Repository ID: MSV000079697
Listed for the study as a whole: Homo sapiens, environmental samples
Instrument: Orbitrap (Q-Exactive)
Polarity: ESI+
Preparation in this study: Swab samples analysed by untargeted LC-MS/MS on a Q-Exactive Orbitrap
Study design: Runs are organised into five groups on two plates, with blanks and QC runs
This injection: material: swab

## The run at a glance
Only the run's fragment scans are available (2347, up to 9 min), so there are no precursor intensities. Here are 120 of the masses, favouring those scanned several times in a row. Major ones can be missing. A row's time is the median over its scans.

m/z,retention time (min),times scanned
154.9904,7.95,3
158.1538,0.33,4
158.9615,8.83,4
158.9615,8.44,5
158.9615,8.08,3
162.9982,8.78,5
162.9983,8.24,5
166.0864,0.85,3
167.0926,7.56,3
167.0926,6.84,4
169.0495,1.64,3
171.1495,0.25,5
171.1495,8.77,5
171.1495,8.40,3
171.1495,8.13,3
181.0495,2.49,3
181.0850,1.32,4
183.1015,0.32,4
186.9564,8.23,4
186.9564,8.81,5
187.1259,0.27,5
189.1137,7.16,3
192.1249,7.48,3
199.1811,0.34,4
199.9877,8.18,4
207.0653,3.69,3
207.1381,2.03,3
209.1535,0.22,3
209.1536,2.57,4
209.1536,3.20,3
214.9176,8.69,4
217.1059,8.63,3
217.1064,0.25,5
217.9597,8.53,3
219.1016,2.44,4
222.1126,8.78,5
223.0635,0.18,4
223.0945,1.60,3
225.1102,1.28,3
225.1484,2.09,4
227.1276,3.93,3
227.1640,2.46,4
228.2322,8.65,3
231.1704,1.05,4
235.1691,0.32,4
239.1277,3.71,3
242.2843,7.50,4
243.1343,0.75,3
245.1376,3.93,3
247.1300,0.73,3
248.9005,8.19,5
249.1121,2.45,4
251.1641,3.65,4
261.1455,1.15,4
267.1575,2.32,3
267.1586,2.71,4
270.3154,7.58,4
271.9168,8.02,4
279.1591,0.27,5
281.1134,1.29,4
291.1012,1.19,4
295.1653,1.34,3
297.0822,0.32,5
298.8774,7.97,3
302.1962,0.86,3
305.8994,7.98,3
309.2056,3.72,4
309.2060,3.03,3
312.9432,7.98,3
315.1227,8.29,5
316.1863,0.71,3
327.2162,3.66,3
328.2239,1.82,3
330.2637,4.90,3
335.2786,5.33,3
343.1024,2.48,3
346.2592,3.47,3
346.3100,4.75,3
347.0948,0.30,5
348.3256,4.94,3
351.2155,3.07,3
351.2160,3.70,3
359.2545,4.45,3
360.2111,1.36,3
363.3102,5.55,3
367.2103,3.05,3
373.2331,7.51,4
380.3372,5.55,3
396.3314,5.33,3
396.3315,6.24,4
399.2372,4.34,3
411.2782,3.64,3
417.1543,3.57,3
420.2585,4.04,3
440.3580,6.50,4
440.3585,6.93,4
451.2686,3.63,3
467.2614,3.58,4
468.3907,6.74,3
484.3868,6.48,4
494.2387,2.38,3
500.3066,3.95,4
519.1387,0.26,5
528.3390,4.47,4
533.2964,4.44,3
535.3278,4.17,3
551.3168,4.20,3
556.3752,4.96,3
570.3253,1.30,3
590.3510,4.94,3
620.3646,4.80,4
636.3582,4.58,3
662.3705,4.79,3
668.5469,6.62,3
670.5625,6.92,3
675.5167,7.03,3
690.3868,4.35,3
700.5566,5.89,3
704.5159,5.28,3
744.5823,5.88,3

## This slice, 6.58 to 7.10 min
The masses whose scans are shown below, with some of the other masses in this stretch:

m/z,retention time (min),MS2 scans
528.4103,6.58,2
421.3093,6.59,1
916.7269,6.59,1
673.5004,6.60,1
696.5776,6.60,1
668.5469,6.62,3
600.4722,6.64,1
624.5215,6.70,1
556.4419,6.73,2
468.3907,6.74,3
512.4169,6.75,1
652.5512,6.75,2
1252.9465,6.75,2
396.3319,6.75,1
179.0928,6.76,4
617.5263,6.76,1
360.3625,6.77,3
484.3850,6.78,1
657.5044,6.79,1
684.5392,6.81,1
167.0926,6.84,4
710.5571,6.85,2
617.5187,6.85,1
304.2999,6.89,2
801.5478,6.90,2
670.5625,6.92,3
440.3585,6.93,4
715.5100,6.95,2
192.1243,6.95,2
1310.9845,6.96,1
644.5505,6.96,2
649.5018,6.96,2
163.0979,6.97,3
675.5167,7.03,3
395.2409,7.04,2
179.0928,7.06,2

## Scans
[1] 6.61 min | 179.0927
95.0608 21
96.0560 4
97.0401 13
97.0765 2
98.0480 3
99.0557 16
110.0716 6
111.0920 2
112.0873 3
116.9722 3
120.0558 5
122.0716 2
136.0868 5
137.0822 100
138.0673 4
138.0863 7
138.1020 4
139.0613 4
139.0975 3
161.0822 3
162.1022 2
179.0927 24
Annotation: Ion formula C8H11N4O+; adduct and structure open.
Peaks:
  179.0927 C8H11N4O+ (precursor)
  137.0822 C6H9N4+ loss of C2H2O
  136.0868 C7H10N3+ loss of HNCO
  120.0558 C6H6N3+ loss of C2H5NO
  110.0716 C5H8N3+ loss of C3H3NO
  99.0557 C4H7N2O+ loss of C4H4N2
  97.0401 C4H5N2O+ loss of C4H6N2
  95.0608 C5H7N2+ loss of C3H4N2O

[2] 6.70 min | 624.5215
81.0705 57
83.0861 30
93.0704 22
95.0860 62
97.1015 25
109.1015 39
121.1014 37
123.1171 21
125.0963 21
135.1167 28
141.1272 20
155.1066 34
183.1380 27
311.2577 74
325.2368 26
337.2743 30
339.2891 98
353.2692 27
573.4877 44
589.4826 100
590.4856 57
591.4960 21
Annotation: Tentative composition C37H70NO6+.
Peaks:
  589.4826 C37H65O5+ loss of H2O + NH3
  353.2692 C21H37O4+
  339.2891 C21H39O3+
  337.2743 C21H37O3+
  325.2368 C19H33O4+
  311.2577 C19H35O3+
  183.1380 C11H19O2+
  155.1066 C9H15O2+
  141.1272 C9H17O+
  135.1167 C10H15+
  125.0963 C8H13O+
  123.1171 C9H15+
  121.1014 C9H13+
  109.1015 C8H13+
  97.1015 C7H13+
  95.0860 C7H11+
  93.0704 C7H9+
  83.0861 C6H11+
  81.0705 C6H9+

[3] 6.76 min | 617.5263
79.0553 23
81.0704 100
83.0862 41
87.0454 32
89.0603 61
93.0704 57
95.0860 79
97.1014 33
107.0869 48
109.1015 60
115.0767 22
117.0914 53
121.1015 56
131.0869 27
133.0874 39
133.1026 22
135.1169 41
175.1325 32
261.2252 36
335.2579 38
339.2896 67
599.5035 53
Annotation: Tentative composition C38H74KO3+. Another ion of the same compound would help confirm this.
Peaks:
  339.2896 C21H39O3+
  175.1325 C9H19O3+
  135.1169 C10H15+
  121.1015 C9H13+
  117.0914 C6H13O2+
  109.1015 C8H13+
  97.1014 C7H13+
  95.0860 C7H11+
  93.0704 C7H9+
  83.0862 C6H11+
  81.0704 C6H9+
  79.0553 C6H7+

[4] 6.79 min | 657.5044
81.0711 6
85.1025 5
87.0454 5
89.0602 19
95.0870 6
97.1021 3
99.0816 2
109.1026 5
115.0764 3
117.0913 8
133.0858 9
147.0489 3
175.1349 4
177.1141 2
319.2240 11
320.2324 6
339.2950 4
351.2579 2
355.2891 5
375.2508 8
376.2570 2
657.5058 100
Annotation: Tentative composition C39H70NaO6+.
Peaks:
  657.5058 C39H70NaO6+ (precursor)
  375.2508 C21H36NaO4+
  319.2240 C18H32NaO3+
  117.0913 C6H13O2+
  115.0764 C6H11O2+
  97.1021 C7H13+

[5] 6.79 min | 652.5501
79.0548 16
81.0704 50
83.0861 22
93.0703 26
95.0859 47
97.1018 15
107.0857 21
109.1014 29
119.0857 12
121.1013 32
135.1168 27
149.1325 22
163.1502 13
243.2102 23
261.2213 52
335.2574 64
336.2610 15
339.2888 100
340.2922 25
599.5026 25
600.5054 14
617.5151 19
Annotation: Tentative composition C39H74NO6+.
Peaks:
  617.5151 C39H69O5+ loss of H2O + NH3
  599.5026 C39H67O4+ loss of 2 H2O + NH3
  339.2888 C21H39O3+
  335.2574 C21H35O3+
  261.2213 C18H29O+
  243.2102 C18H27+
  149.1325 C11H17+
  135.1168 C10H15+
  121.1013 C9H13+
  119.0857 C9H11+
  109.1014 C8H13+
  107.0857 C8H11+
  97.1018 C7H13+
  95.0859 C7H11+
  93.0703 C7H9+
  83.0861 C6H11+
  81.0704 C6H9+
  79.0548 C6H7+

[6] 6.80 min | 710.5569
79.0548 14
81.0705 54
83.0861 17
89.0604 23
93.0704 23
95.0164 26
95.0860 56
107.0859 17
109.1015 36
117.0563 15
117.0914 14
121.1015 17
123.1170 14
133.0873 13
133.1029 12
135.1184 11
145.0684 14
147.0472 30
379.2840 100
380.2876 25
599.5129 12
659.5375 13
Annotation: Tentative composition C41H76NO8+.
Peaks:
  379.2840 C23H39O4+
  123.1170 C9H15+
  121.1015 C9H13+
  117.0914 C6H13O2+
  109.1015 C8H13+
  107.0859 C8H11+
  95.0860 C7H11+
  93.0704 C7H9+
  83.0861 C6H11+
  81.0705 C6H9+
  79.0548 C6H7+

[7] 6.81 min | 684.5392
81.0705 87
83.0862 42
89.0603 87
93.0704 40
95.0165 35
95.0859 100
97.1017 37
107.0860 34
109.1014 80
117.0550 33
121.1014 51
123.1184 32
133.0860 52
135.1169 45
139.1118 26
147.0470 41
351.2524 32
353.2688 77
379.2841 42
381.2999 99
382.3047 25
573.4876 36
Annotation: Tentative composition C39H74NO8+.
Peaks:
  573.4876 C37H65O4+
  381.2999 C23H41O4+
  379.2841 C23H39O4+
  353.2688 C21H37O4+
  351.2524 C21H35O4+
  139.1118 C9H15O+
  135.1169 C10H15+
  121.1014 C9H13+
  117.0550 C5H9O3+
  109.1014 C8H13+
  107.0860 C8H11+
  97.1017 C7H13+
  95.0859 C7H11+
  93.0704 C7H9+
  83.0862 C6H11+
  81.0705 C6H9+

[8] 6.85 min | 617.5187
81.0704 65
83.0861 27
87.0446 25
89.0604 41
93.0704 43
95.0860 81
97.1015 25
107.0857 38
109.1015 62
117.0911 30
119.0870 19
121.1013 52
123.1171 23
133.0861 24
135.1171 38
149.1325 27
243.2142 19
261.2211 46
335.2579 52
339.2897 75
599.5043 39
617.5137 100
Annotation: Small ions: 149.1325 C11H17+, 135.1171 C10H15+, 133.0861 C6H13O3+, 123.1171 C9H15+, 121.1013 C9H13+, 117.0911 C6H13O2+, 109.1015 C8H13+, 107.0857 C8H11+, 97.1015 C7H13+, 95.0860 C7H11+, 93.0704 C7H9+, 89.0604 C4H9O2+, 87.0446 C4H7O2+, 83.0861 C6H11+, 81.0704 C6H9+. Often a marker: 133.0861 (polyethylene glycol unit), 89.0604 (polyethylene glycol unit); isomers are possible.

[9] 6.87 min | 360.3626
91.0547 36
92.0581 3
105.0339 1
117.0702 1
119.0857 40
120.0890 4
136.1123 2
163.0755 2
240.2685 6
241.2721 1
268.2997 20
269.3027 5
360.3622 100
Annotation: Ion formula C25H46N+; adduct and structure open.
Peaks:
  360.3622 C25H46N+ (precursor)
  268.2997 C18H38N+ loss of C7H8
  240.2685 C16H34N+ loss of C9H12
  136.1123 C9H14N+
  119.0857 C9H11+
  91.0547 C7H7+

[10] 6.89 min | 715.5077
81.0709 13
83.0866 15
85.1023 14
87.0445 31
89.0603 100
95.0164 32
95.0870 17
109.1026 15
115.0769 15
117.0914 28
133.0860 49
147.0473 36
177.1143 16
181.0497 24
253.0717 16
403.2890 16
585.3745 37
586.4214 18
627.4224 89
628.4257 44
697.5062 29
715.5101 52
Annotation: Small ions: 133.0860 C6H13O3+, 117.0914 C6H13O2+, 89.0603 C4H9O2+, 87.0445 C4H7O2+. Often a marker: 133.0860 (polyethylene glycol unit), 89.0603 (polyethylene glycol unit); isomers are possible.

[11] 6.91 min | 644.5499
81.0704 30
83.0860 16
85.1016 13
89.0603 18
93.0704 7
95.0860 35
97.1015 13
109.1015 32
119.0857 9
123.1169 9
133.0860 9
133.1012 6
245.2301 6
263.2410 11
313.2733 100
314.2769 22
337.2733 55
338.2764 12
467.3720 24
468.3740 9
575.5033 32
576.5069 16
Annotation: Small ions: 133.1012 C10H13+, 133.0860 C6H13O3+, 123.1169 C9H15+, 119.0857 C9H11+, 109.1015 C8H13+, 97.1015 C7H13+, 95.0860 C7H11+, 93.0704 C7H9+, 89.0603 C4H9O2+, 85.1016 C6H13+, 83.0860 C6H11+, 81.0704 C6H9+. Often a marker: 89.0603 (polyethylene glycol unit); isomers are possible.

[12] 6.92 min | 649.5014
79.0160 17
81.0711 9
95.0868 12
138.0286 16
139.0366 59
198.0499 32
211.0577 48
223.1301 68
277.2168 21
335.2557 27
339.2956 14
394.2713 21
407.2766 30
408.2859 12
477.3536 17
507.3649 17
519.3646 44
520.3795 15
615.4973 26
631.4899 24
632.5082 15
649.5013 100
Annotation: Tentative composition C37H70NaO7+.
Peaks:
  649.5013 C37H70NaO7+ (precursor)
  631.4899 C37H68NaO6+ loss of H2O
  519.3646 C29H52NaO6+ loss of C8H18O
  507.3649 C28H52NaO6+ loss of C9H18O
  477.3536 C27H50NaO5+ loss of C10H20O2
  407.2766 C22H40NaO5+
  335.2557 C19H36NaO3+
  277.2168 C18H29O2+
  223.1301 C11H20NaO3+
  211.0577 C8H12NaO5+
  139.0366 C5H8NaO3+
  79.0160 C3H4NaO+

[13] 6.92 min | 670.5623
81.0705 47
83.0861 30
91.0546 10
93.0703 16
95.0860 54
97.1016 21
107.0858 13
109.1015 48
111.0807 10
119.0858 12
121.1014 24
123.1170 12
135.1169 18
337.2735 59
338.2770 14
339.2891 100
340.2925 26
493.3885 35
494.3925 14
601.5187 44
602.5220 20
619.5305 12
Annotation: Tentative composition C39H76NO7+.
Peaks:
  339.2891 C21H39O3+
  337.2735 C21H37O3+
  135.1169 C10H15+
  123.1170 C9H15+
  121.1014 C9H13+
  119.0858 C9H11+
  111.0807 C7H11O+
  109.1015 C8H13+
  107.0858 C8H11+
  97.1016 C7H13+
  95.0860 C7H11+
  93.0703 C7H9+
  91.0546 C7H7+
  83.0861 C6H11+
  81.0705 C6H9+

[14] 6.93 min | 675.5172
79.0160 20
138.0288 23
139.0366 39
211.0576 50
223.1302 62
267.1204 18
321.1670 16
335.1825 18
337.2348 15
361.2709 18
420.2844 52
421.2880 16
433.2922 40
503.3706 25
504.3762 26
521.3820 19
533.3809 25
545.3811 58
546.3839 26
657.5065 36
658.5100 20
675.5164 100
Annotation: Tentative composition C39H72NaO7+.
Peaks:
  675.5164 C39H72NaO7+ (precursor)
  657.5065 C39H70NaO6+ loss of H2O
  545.3811 C31H54NaO6+ loss of C8H18O
  533.3809 C30H54NaO6+ loss of C9H18O
  503.3706 C29H52NaO5+ loss of C10H20O2
  433.2922 C24H42NaO5+
  361.2709 C21H38NaO3+
  337.2348 C18H34NaO4+
  335.1825 C17H28NaO5+
  321.1670 C16H26NaO5+
  267.1204 C12H20NaO5+
  223.1302 C11H20NaO3+
  211.0576 C8H12NaO5+
  139.0366 C5H8NaO3+
  79.0160 C3H4NaO+

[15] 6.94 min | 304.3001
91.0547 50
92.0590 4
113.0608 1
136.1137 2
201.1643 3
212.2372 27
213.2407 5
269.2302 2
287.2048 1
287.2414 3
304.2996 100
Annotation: [M]+ of C21H38N; a weak lead is Benzododecinium, CCCCCCCCCCCC[N+](C)(C)Cc1ccccc1 or something close to it. Likely class: Benzene and substituted derivatives. This scan alone may not settle the call.
Peaks:
  304.2996 C21H38N+ (precursor)
  212.2372 C14H30N+ loss of C7H8
  91.0547 C7H7+

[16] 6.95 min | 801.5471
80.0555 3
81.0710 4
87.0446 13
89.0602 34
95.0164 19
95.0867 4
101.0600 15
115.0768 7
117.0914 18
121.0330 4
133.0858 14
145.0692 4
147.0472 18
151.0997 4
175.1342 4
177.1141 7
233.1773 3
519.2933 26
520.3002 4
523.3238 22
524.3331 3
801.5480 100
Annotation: Tentative composition C42H82KO11+. Another ion of the same compound would help confirm this.
Peaks:
  801.5480 C42H82KO11+ (precursor)
  519.2933 C24H48KO9+
  117.0914 C6H13O2+
  101.0600 C5H9O2+
  87.0446 C4H7O2+
  81.0710 C6H9+

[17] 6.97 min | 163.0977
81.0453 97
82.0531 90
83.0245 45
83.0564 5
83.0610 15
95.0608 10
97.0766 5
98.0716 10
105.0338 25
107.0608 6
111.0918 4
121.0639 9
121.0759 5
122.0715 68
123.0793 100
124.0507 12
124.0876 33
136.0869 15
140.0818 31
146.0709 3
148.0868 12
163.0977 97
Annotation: Ion formula C8H11N4+; adduct and structure open.
Peaks:
  163.0977 C8H11N4+ (precursor)
  136.0869 C7H10N3+ loss of HCN
  124.0876 C6H10N3+ loss of C2HN
  123.0793 C6H9N3+•
  122.0715 C6H8N3+ loss of C2H3N
  121.0759 C7H9N2+ loss of CH2N2
  107.0608 C6H7N2+ loss of C2H4N2
  98.0716 C4H8N3+ loss of C4H3N
  97.0766 C5H9N2+ loss of C3H2N2
  95.0608 C5H7N2+ loss of C3H4N2
  83.0610 C4H7N2+ loss of C4H4N2
  81.0453 C4H5N2+ loss of C4H6N2

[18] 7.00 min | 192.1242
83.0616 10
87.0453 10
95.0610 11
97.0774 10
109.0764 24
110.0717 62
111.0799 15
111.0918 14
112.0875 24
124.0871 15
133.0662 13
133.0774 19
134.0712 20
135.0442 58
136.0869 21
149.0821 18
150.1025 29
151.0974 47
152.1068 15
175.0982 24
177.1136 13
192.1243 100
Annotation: Ion formula C9H14N5+; adduct and structure open.
Peaks:
  192.1243 C9H14N5+ (precursor)
  175.0982 C9H11N4+ loss of NH3
  152.1068 C7H12N4+•
  151.0974 C7H11N4+ loss of C2H3N
  150.1025 C8H12N3+ loss of CH2N2
  149.0821 C7H9N4+ loss of C2H5N
  136.0869 C7H10N3+ loss of C2H4N2
  134.0712 C7H8N3+ loss of C2H6N2
  124.0871 C6H10N3+ loss of C3H4N2
  112.0875 C5H10N3+ loss of C4H4N2
  111.0918 C6H11N2+ loss of C3H3N3
  110.0717 C5H8N3+ loss of C4H6N2
  109.0764 C6H9N2+ loss of C3H5N3
  95.0610 C5H7N2+ loss of C4H7N3

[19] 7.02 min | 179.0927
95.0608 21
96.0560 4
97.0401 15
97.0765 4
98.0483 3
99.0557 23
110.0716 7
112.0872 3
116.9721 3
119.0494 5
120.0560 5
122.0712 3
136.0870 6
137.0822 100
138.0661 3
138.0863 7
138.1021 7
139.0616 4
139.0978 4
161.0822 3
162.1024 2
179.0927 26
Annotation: Ion formula C8H11N4O+; adduct and structure open.
Peaks:
  179.0927 C8H11N4O+ (precursor)
  139.0616 C5H7N4O+ loss of C3H4
  137.0822 C6H9N4+ loss of C2H2O
  136.0870 C7H10N3+ loss of HNCO
  120.0560 C6H6N3+ loss of C2H5NO
  110.0716 C5H8N3+ loss of C3H3NO
  99.0557 C4H7N2O+ loss of C4H4N2
  97.0765 C5H9N2+ loss of C3H2N2O
  97.0401 C4H5N2O+ loss of C4H6N2
  95.0608 C5H7N2+ loss of C3H4N2O

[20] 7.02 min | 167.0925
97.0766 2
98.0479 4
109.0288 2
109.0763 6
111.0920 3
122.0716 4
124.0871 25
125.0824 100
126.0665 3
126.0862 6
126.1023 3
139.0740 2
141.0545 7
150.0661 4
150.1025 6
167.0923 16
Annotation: Ion formula C7H11N4O+; adduct and structure open. Likely class: Organonitrogen compounds.
Peaks:
  167.0923 C7H11N4O+ (precursor)
  125.0824 C5H9N4+ loss of C2H2O
  124.0871 C6H10N3+ loss of HNCO
  109.0763 C6H9N2+ loss of CH2N2O

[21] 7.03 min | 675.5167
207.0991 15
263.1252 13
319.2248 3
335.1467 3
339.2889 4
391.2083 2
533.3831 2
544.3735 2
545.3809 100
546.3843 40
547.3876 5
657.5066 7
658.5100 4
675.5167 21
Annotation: Tentative composition C39H72NaO7+.
Peaks:
  675.5167 C39H72NaO7+ (precursor)
  657.5066 C39H70NaO6+ loss of H2O
  545.3809 C31H54NaO6+ loss of C8H18O
  263.1252 C13H20NaO4+
  207.0991 C10H16NaO3+

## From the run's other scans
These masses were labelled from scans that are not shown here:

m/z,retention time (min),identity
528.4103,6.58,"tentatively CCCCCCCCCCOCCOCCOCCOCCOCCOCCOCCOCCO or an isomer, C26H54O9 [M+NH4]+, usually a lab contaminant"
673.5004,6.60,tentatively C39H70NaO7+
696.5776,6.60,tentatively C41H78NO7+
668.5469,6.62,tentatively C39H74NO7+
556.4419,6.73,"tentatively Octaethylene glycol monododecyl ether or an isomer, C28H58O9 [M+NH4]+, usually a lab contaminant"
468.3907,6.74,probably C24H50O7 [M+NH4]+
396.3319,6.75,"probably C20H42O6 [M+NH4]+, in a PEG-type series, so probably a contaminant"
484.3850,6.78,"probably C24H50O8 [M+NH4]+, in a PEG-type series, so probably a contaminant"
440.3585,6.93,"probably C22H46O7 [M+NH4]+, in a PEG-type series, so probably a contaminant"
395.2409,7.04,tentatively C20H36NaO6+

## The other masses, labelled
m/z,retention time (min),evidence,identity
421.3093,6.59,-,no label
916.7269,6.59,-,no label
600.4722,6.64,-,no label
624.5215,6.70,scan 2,tentatively C37H70NO6+
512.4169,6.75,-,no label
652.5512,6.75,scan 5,tentatively C39H74NO6+
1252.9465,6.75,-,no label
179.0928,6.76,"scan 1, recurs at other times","C8H11N4O+ (perhaps background, or a peak's tail)"
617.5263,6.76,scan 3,tentatively C38H74KO3+
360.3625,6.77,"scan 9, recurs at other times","C25H46N+ (perhaps background, or a peak's tail)"
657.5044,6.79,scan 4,tentatively C39H70NaO6+
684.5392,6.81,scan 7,tentatively C39H74NO8+
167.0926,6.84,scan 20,C7H11N4O+
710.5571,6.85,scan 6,tentatively C41H76NO8+
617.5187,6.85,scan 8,no label
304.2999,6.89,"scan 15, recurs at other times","tentatively Benzododecinium or an isomer, C21H38N [M]+, usually a lab contaminant (perhaps background, or a peak's tail)"
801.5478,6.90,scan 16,tentatively C42H82KO11+
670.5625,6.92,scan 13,tentatively C39H76NO7+
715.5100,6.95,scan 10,no label
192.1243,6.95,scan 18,C9H14N5+
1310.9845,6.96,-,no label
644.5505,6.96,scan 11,no label
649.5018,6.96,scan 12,tentatively C37H70NaO7+
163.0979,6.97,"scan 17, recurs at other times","C8H11N4+ (perhaps background, or a peak's tail)"
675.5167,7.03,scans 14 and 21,tentatively C39H72NaO7+
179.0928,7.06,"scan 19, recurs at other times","C8H11N4O+ (perhaps background, or a peak's tail)"